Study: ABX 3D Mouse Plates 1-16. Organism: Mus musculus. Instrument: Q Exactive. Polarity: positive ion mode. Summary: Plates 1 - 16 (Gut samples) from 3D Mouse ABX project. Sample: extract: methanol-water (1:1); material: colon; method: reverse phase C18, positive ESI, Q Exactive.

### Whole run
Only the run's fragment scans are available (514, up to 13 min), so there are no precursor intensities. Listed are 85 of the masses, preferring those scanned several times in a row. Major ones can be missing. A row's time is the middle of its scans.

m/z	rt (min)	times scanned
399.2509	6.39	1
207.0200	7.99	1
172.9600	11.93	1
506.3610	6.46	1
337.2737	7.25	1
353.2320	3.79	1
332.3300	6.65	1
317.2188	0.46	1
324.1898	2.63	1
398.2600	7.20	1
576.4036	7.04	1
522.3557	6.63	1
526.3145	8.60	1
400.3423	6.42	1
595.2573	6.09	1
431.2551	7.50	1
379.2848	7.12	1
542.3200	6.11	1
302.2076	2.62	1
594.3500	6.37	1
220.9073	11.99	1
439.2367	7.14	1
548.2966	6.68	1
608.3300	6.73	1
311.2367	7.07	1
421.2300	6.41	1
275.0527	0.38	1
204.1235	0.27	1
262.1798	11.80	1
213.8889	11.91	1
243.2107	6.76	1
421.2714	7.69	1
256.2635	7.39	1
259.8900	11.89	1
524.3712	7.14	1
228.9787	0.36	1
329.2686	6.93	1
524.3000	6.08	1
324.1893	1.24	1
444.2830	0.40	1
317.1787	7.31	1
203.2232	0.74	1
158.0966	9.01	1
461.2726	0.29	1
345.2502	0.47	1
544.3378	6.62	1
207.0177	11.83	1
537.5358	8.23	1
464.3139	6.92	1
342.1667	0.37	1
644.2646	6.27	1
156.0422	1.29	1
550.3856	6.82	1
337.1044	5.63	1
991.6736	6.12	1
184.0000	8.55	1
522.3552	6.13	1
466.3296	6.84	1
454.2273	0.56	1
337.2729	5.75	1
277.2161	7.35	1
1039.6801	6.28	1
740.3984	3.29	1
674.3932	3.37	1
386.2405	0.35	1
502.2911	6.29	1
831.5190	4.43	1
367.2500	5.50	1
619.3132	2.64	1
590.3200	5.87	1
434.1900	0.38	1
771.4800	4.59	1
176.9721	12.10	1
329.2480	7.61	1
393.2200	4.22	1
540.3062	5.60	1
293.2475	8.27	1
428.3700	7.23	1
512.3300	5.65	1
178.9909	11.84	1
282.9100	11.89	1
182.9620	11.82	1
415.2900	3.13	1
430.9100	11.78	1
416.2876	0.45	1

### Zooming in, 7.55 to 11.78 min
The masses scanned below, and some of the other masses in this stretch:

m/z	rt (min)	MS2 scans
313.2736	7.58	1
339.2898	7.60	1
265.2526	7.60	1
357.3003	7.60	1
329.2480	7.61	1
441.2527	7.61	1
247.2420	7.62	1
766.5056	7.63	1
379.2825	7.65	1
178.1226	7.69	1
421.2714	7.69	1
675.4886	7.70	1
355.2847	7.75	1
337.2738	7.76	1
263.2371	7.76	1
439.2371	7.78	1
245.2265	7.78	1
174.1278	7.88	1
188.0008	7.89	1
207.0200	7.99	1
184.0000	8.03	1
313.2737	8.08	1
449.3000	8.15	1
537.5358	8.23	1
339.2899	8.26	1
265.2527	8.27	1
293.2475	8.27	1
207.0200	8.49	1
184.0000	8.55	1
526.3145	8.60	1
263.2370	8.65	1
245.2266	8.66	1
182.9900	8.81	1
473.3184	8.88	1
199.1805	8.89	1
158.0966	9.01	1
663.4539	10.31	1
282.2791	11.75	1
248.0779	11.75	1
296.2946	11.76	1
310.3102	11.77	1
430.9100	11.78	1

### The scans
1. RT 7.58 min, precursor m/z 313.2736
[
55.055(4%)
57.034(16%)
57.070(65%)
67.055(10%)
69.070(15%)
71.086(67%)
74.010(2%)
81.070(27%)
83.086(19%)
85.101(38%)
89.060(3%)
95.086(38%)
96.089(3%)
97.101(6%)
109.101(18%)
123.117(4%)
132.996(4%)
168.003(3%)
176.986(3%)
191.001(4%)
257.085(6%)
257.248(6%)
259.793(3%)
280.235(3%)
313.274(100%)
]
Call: Ion formula C19H37O3+; adduct and structure open. Estimated probability 1.00. Likely class: Glycerolipids.
Assigned peaks: 313.274 C19H37O3+ precursor; 257.248 C16H33O2+; 123.117 C9H15+; 109.101 C8H13+; 97.101 C7H13+; 95.086 C7H11+; 85.101 C6H13+; 83.086 C6H11+; 81.070 C6H9+; 71.086 C5H11+; 69.070 C5H9+; 67.055 C5H7+; 57.070 C4H9+; 57.034 C3H5O+; 55.055 C4H7+

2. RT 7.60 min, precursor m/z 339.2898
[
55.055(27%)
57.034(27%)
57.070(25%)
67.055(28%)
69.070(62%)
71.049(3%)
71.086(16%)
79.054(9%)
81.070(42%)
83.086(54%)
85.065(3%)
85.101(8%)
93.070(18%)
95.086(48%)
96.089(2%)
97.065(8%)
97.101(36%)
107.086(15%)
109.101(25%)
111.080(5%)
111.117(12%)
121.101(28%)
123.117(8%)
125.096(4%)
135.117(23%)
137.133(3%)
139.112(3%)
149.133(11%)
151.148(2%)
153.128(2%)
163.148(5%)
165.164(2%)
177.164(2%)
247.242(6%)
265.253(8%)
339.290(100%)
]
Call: Ion formula C21H39O3+; adduct and structure open. Estimated probability 1.00. Likely class: Glycerolipids.
Assigned peaks: 339.290 C21H39O3+ precursor; 265.253 C18H33O+; 247.242 C18H31+; 165.164 C12H21+; 163.148 C12H19+; 151.148 C11H19+; 149.133 C11H17+; 139.112 C9H15O+; 137.133 C10H17+; 135.117 C10H15+; 125.096 C8H13O+; 123.117 C9H15+; 121.101 C9H13+; 111.117 C8H15+; 111.080 C7H11O+; 109.101 C8H13+; 107.086 C8H11+; 97.101 C7H13+; 97.065 C6H9O+; 95.086 C7H11+; 93.070 C7H9+; 85.101 C6H13+; 85.065 C5H9O+; 83.086 C6H11+; 81.070 C6H9+; 79.054 C6H7+; 71.086 C5H11+; 71.049 C4H7O+; 69.070 C5H9+; 67.055 C5H7+; 57.070 C4H9+; 57.034 C3H5O+; 55.055 C4H7+

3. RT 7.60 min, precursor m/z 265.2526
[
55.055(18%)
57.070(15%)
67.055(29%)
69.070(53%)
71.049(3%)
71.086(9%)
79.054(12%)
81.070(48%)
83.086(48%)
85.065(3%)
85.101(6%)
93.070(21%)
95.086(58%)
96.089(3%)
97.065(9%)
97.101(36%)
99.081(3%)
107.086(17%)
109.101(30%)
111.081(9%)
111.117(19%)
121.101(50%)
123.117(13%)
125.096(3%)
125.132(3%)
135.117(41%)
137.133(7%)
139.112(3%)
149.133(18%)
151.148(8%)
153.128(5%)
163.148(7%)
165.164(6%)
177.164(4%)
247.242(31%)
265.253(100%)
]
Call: Ion formula C18H33O+; adduct and structure open. Estimated probability 1.00. Likely class: Fatty Acyls.
Assigned peaks: 265.253 C18H33O+ precursor; 247.242 C18H31+; 177.164 C13H21+; 165.164 C12H21+; 163.148 C12H19+; 153.128 C10H17O+; 151.148 C11H19+; 149.133 C11H17+; 139.112 C9H15O+; 137.133 C10H17+; 135.117 C10H15+; 125.132 C9H17+; 125.096 C8H13O+; 123.117 C9H15+; 121.101 C9H13+; 111.117 C8H15+; 111.081 C7H11O+; 109.101 C8H13+; 107.086 C8H11+; 99.081 C6H11O+; 97.101 C7H13+; 97.065 C6H9O+; 95.086 C7H11+; 93.070 C7H9+; 85.101 C6H13+; 85.065 C5H9O+; 83.086 C6H11+; 81.070 C6H9+; 79.054 C6H7+; 71.086 C5H11+; 71.049 C4H7O+; 69.070 C5H9+; 67.055 C5H7+; 57.070 C4H9+; 55.055 C4H7+

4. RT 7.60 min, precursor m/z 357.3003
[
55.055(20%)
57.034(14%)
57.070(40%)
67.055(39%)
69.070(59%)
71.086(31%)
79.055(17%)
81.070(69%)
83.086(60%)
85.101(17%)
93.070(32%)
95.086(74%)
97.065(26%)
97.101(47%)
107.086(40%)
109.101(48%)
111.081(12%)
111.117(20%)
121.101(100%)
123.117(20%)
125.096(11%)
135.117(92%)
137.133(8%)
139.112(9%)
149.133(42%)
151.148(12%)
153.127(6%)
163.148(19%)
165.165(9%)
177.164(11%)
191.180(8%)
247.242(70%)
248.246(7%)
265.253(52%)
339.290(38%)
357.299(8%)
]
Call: A weak lead: MG 18:1, C21H40O4, [M+H]+. Estimated probability 0.51.
Assigned peaks: 357.299 C21H41O4+ precursor; 339.290 C21H39O3+; 265.253 C18H33O+; 247.242 C18H31+; 191.180 C14H23+; 177.164 C13H21+; 165.165 C12H21+; 163.148 C12H19+; 153.127 C10H17O+; 151.148 C11H19+; 149.133 C11H17+; 139.112 C9H15O+; 137.133 C10H17+; 135.117 C10H15+; 125.096 C8H13O+; 123.117 C9H15+; 121.101 C9H13+; 111.117 C8H15+; 111.081 C7H11O+; 109.101 C8H13+; 107.086 C8H11+; 97.101 C7H13+; 97.065 C6H9O+; 95.086 C7H11+; 93.070 C7H9+; 85.101 C6H13+; 83.086 C6H11+; 81.070 C6H9+; 79.055 C6H7+; 71.086 C5H11+; 69.070 C5H9+; 67.055 C5H7+; 57.070 C4H9+; 57.034 C3H5O+; 55.055 C4H7+

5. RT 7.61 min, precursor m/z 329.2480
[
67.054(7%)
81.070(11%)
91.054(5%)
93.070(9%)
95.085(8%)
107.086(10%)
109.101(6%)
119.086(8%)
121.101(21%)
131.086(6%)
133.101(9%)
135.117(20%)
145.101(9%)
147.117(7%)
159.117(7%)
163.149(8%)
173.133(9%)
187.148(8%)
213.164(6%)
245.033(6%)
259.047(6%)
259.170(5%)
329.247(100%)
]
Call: Ion formula C22H33O2+; adduct and structure open. Estimated probability 1.00. Likely class: Fatty Acyls.
Assigned peaks: 329.247 C22H33O2+ precursor; 259.170 C17H23O2+; 213.164 C16H21+; 187.148 C14H19+; 173.133 C13H17+; 163.149 C12H19+; 159.117 C12H15+; 147.117 C11H15+; 145.101 C11H13+; 135.117 C10H15+; 133.101 C10H13+; 131.086 C10H11+; 121.101 C9H13+; 119.086 C9H11+; 109.101 C8H13+; 107.086 C8H11+; 95.085 C7H11+; 93.070 C7H9+; 91.054 C7H7+; 81.070 C6H9+; 67.054 C5H7+

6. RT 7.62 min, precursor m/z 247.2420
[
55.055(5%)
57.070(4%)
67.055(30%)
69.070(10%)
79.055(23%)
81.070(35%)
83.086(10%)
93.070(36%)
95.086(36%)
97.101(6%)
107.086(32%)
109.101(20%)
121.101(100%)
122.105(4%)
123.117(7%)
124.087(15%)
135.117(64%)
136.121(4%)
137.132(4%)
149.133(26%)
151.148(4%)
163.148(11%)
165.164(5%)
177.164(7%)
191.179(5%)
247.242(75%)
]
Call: Ion formula C18H31+; adduct and structure open. Estimated probability 1.00.
Assigned peaks: 247.242 C18H31+ precursor; 191.179 C14H23+; 177.164 C13H21+; 165.164 C12H21+; 163.148 C12H19+; 151.148 C11H19+; 149.133 C11H17+; 135.117 C10H15+; 123.117 C9H15+; 121.101 C9H13+; 109.101 C8H13+; 107.086 C8H11+; 97.101 C7H13+; 95.086 C7H11+; 93.070 C7H9+; 83.086 C6H11+; 81.070 C6H9+; 79.055 C6H7+; 69.070 C5H9+; 67.055 C5H7+; 55.055 C4H7+

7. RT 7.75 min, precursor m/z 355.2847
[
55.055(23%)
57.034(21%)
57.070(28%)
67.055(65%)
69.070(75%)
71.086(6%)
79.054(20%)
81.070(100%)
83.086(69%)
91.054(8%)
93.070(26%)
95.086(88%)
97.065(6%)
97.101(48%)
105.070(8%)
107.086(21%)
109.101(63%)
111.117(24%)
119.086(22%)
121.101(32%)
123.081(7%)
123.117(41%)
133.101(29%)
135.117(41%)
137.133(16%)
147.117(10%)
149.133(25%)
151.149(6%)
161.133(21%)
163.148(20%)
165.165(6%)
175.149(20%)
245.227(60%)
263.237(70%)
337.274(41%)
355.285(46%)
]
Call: C21H38O4, [M+H]+: MG 18:2 or an isomer (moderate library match). Belongs to monoacylglycerol.
Assigned peaks: 355.285 C21H39O4+ precursor; 337.274 C21H37O3+; 263.237 C18H31O+; 245.227 C18H29+; 175.149 C13H19+; 165.165 C12H21+; 163.148 C12H19+; 161.133 C12H17+; 151.149 C11H19+; 149.133 C11H17+; 147.117 C11H15+; 137.133 C10H17+; 135.117 C10H15+; 133.101 C10H13+; 123.117 C9H15+; 121.101 C9H13+; 119.086 C9H11+; 111.117 C8H15+; 109.101 C8H13+; 107.086 C8H11+; 105.070 C8H9+; 97.101 C7H13+; 97.065 C6H9O+; 95.086 C7H11+; 93.070 C7H9+; 91.054 C7H7+; 83.086 C6H11+; 81.070 C6H9+; 79.054 C6H7+

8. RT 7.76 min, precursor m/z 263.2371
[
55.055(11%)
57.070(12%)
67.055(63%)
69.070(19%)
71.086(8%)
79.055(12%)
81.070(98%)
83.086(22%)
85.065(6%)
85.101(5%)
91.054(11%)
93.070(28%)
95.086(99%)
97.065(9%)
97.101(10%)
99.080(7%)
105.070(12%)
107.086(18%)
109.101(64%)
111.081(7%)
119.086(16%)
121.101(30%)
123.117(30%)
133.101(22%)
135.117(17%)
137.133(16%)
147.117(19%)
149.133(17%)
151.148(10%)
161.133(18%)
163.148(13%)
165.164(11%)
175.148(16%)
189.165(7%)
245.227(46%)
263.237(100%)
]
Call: Ion formula C18H31O+; adduct and structure open. Estimated probability 1.00. Likely class: Fatty Acyls.
Assigned peaks: 263.237 C18H31O+ precursor; 245.227 C18H29+; 189.165 C14H21+; 175.148 C13H19+; 165.164 C12H21+; 163.148 C12H19+; 161.133 C12H17+; 151.148 C11H19+; 149.133 C11H17+; 147.117 C11H15+; 137.133 C10H17+; 135.117 C10H15+; 133.101 C10H13+; 123.117 C9H15+; 121.101 C9H13+; 119.086 C9H11+; 111.081 C7H11O+; 109.101 C8H13+; 107.086 C8H11+; 105.070 C8H9+; 99.080 C6H11O+; 97.101 C7H13+; 97.065 C6H9O+; 95.086 C7H11+; 93.070 C7H9+; 91.054 C7H7+; 85.101 C6H13+; 85.065 C5H9O+; 83.086 C6H11+; 81.070 C6H9+; 79.055 C6H7+; 71.086 C5H11+; 69.070 C5H9+; 67.055 C5H7+; 57.070 C4H9+; 55.055 C4H7+

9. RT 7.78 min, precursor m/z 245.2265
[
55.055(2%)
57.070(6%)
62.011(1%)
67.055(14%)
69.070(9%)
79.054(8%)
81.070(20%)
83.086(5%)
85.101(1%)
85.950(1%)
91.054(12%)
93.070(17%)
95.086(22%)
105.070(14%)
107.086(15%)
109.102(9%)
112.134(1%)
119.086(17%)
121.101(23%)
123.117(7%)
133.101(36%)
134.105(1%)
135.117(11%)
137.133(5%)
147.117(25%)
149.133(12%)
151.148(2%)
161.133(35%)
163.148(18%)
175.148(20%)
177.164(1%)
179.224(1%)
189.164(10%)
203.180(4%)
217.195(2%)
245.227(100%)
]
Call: Ion formula C18H29+; adduct and structure open. Estimated probability 1.00.
Assigned peaks: 245.227 C18H29+ precursor; 217.195 C16H25+; 203.180 C15H23+; 189.164 C14H21+; 175.148 C13H19+; 163.148 C12H19+; 161.133 C12H17+; 151.148 C11H19+; 149.133 C11H17+; 147.117 C11H15+; 137.133 C10H17+; 135.117 C10H15+; 133.101 C10H13+; 123.117 C9H15+; 121.101 C9H13+; 119.086 C9H11+; 109.102 C8H13+; 107.086 C8H11+; 105.070 C8H9+; 95.086 C7H11+; 93.070 C7H9+; 91.054 C7H7+; 83.086 C6H11+; 81.070 C6H9+; 79.054 C6H7+; 69.070 C5H9+; 67.055 C5H7+; 57.070 C4H9+; 55.055 C4H7+

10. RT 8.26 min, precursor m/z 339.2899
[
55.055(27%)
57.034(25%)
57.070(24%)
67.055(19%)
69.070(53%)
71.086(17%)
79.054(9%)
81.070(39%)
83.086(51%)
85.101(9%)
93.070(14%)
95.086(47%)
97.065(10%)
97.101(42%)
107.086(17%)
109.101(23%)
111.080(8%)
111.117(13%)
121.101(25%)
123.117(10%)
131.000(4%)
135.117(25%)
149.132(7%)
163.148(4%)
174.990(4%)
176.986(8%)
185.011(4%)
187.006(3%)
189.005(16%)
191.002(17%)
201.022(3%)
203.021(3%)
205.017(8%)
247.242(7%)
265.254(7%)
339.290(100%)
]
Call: Ion C21H39O3+, likely [M+H-H2O]+ of C21H40O4; structure open. Estimated probability 0.97. Likely class: Glycerolipids.
Assigned peaks: 339.290 C21H39O3+ precursor; 265.254 C18H33O+; 247.242 C18H31+; 163.148 C12H19+; 149.132 C11H17+; 135.117 C10H15+; 123.117 C9H15+; 121.101 C9H13+; 111.117 C8H15+; 111.080 C7H11O+; 109.101 C8H13+; 107.086 C8H11+; 97.101 C7H13+; 97.065 C6H9O+; 95.086 C7H11+; 93.070 C7H9+; 85.101 C6H13+; 83.086 C6H11+; 81.070 C6H9+; 79.054 C6H7+; 71.086 C5H11+; 69.070 C5H9+; 67.055 C5H7+; 57.070 C4H9+; 57.034 C3H5O+; 55.055 C4H7+

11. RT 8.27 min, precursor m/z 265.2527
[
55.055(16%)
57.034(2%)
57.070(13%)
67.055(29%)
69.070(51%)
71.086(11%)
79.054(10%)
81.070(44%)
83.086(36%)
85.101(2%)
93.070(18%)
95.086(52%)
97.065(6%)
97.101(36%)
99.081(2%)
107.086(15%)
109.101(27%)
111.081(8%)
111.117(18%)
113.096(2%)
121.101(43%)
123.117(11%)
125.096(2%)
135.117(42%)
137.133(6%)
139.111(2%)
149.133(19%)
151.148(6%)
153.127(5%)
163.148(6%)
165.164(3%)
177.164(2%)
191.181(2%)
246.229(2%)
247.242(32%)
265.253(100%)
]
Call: [M+H-H2O]+ of FA 18:1, C18H34O2; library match, given at the level the spectrum supports. (fatty acid).
Assigned peaks: 265.253 C18H33O+ precursor; 247.242 C18H31+; 191.181 C14H23+; 177.164 C13H21+; 165.164 C12H21+; 163.148 C12H19+; 153.127 C10H17O+; 151.148 C11H19+; 149.133 C11H17+; 139.111 C9H15O+; 137.133 C10H17+; 135.117 C10H15+; 125.096 C8H13O+; 123.117 C9H15+; 121.101 C9H13+; 111.117 C8H15+; 111.081 C7H11O+; 109.101 C8H13+; 107.086 C8H11+; 99.081 C6H11O+; 97.101 C7H13+; 97.065 C6H9O+; 95.086 C7H11+; 93.070 C7H9+; 85.101 C6H13+; 83.086 C6H11+; 81.070 C6H9+; 79.054 C6H7+; 71.086 C5H11+; 69.070 C5H9+; 67.055 C5H7+; 57.070 C4H9+; 57.034 C3H5O+; 55.055 C4H7+

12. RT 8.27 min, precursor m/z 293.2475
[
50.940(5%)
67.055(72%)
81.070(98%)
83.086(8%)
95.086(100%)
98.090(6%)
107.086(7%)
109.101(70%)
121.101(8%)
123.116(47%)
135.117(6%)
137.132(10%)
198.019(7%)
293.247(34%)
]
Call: Ion formula C19H33O2+; adduct and structure open. Estimated probability 1.00. Likely class: Fatty Acyls.
Assigned peaks: 293.247 C19H33O2+ precursor; 137.132 C10H17+; 135.117 C10H15+; 123.116 C9H15+; 121.101 C9H13+; 109.101 C8H13+; 107.086 C8H11+; 95.086 C7H11+; 83.086 C6H11+; 81.070 C6H9+; 67.055 C5H7+

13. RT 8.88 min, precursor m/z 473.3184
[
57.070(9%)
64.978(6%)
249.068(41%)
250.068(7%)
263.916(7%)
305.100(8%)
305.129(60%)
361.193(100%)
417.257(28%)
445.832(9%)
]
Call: Ion C29H46O3P+, likely [M+H]+ of C29H45O3P; structure open. Estimated probability 0.91. Likely class: Benzene and substituted derivatives.
Assigned peaks: 417.257 C25H38O3P+; 361.193 C21H30O3P+; 249.068 C13H14O3P+; 57.070 C4H9+
Structure candidates for C29H45O3P [M+H]+, most likely first: CC(C)(C)c1ccc(OP(C)(=O)Oc2ccc(C(C)(C)C)cc2C(C)(C)C)c(C(C)(C)C)c1 (0.25); bis(2,4-ditert-butylphenyl) methyl phosphite, COP(Oc1ccc(C(C)(C)C)cc1C(C)(C)C)Oc1ccc(C(C)(C)C)cc1C(C)(C)C (0.14); Cc1cc(C(C)(C)C)c(OP(O)Oc2ccc(C(C)(C)C)cc2C(C)(C)C)c(C(C)(C)C)c1 (0.11); other (0.50)

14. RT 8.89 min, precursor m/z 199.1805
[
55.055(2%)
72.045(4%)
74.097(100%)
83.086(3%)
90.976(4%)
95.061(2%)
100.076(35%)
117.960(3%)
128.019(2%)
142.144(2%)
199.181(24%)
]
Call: Ion C11H23N2O+, likely [M+H]+ of C11H22N2O; structure open. Estimated probability 0.95. Likely class: Organic carbonic acids and derivatives.
Assigned peaks: 199.181 C11H23N2O+ precursor; 100.076 C5H10NO+; 74.097 C4H12N+; 72.045 C3H6NO+
Structure candidates for C11H22N2O [M+H]+, most likely first: 3-cyclohexyl-1,1-diethylurea, CCN(CC)C(=O)NC1CCCCC1 (0.20); other (0.80)

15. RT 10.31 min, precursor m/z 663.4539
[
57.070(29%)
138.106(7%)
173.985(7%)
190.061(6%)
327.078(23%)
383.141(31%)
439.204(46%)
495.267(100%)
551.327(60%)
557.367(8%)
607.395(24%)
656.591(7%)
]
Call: Level 3: C42H63O4P | [M+H]+ | Tris(2,4-di-tert-butylphenyl)phosphate or isomer | CC(C)(C)c1ccc(OP(=O)(Oc2ccc(C(C)(C)C)cc2C(C)(C)C)Oc2ccc(C(C)(C)C)cc2C(C)(C)C)c(C(C)(C)C)c1. (Organic acids and derivatives > Organic phosphoric acids and derivatives).
Assigned peaks: 551.327 C34H48O4P+; 495.267 C30H40O4P+; 439.204 C26H32O4P+; 383.141 C22H24O4P+

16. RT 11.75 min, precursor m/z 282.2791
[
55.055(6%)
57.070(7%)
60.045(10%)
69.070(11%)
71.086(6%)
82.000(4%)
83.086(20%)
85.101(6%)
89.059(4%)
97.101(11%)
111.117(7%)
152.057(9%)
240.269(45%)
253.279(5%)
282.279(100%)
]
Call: Ion formula C18H36NO+; adduct and structure open. Estimated probability 1.00.
Assigned peaks: 282.279 C18H36NO+ precursor; 240.269 C16H34N+; 111.117 C8H15+; 97.101 C7H13+; 85.101 C6H13+; 83.086 C6H11+; 71.086 C5H11+; 69.070 C5H9+; 60.045 C2H6NO+; 57.070 C4H9+; 55.055 C4H7+
Structure candidates, most likely first: N-[(E)-hexadec-2-enyl]acetamide, CCCCCCCCCCCCCC=CCNC(C)=O as [M+H]+ (0.44); N-[(2S,3R)-3-hydroxyhexadecan-2-yl]acetamide, CCCCCCCCCCCCCC(O)C(C)NC(C)=O as [M+H-H2O]+ (0.08); other (0.48)

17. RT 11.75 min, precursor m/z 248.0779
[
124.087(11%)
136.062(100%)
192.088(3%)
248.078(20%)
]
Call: Best ion formula, uncertain: C10H10N5O3+. Estimated probability 0.58.
Assigned peaks: 248.078 C10H10N5O3+ precursor; 136.062 C5H6N5+

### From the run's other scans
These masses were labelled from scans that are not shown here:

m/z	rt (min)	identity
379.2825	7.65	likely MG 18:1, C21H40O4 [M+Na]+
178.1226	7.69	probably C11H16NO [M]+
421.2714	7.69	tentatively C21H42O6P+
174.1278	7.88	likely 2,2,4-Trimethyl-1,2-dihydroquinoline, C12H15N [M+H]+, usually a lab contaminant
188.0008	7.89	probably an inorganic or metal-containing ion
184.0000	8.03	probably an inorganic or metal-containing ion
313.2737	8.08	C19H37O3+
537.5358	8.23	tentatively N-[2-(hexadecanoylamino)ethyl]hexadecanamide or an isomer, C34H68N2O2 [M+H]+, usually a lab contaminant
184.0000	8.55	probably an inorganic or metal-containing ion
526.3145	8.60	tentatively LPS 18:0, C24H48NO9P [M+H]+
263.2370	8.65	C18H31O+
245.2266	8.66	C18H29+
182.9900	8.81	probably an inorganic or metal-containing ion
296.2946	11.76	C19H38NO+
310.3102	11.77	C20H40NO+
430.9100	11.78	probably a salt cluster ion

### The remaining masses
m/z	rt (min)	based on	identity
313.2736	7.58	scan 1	C19H37O3+
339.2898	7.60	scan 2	C21H39O3+
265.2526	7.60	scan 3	C18H33O+
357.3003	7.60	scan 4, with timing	probably [M+H]+ of the molecule that gives 379.2825 (likely MG 18:1)
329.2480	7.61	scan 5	C22H33O2+
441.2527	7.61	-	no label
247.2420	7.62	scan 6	C18H31+
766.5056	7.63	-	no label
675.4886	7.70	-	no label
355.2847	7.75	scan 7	tentatively MG 18:2 or an isomer, C21H38O4 [M+H]+
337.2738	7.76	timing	probably [M+H-H2O]+ of the molecule that gives 355.2847 (tentatively MG 18:2 or an isomer)
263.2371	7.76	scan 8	C18H31O+
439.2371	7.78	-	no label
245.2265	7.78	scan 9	C18H29+
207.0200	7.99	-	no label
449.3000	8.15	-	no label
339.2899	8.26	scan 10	probably C21H40O4 [M+H-H2O]+
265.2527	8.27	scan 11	putatively FA 18:1, C18H34O2 [M+H-H2O]+
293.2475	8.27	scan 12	C19H33O2+
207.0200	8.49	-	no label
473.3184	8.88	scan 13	probably C29H45O3P [M+H]+
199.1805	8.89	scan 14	probably C11H22N2O [M+H]+
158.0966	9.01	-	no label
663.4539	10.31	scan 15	tentatively Tris(2,4-di-tert-butylphenyl)phosphate or an isomer, C42H63O4P [M+H]+, usually a lab contaminant
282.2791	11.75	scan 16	C18H36NO+
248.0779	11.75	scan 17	tentatively C10H10N5O3+

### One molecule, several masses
- At 7.65 min, 2 masses probably come from one molecule, likely MG 18:1 (C21H40O4): 379.2825 [M+Na]+ and 357.3003 [M+H]+.
- At 7.75 min, 2 masses probably come from one molecule, tentatively MG 18:2 or an isomer (C21H38O4): 355.2847 [M+H]+ and 337.2738 [M+H-H2O]+.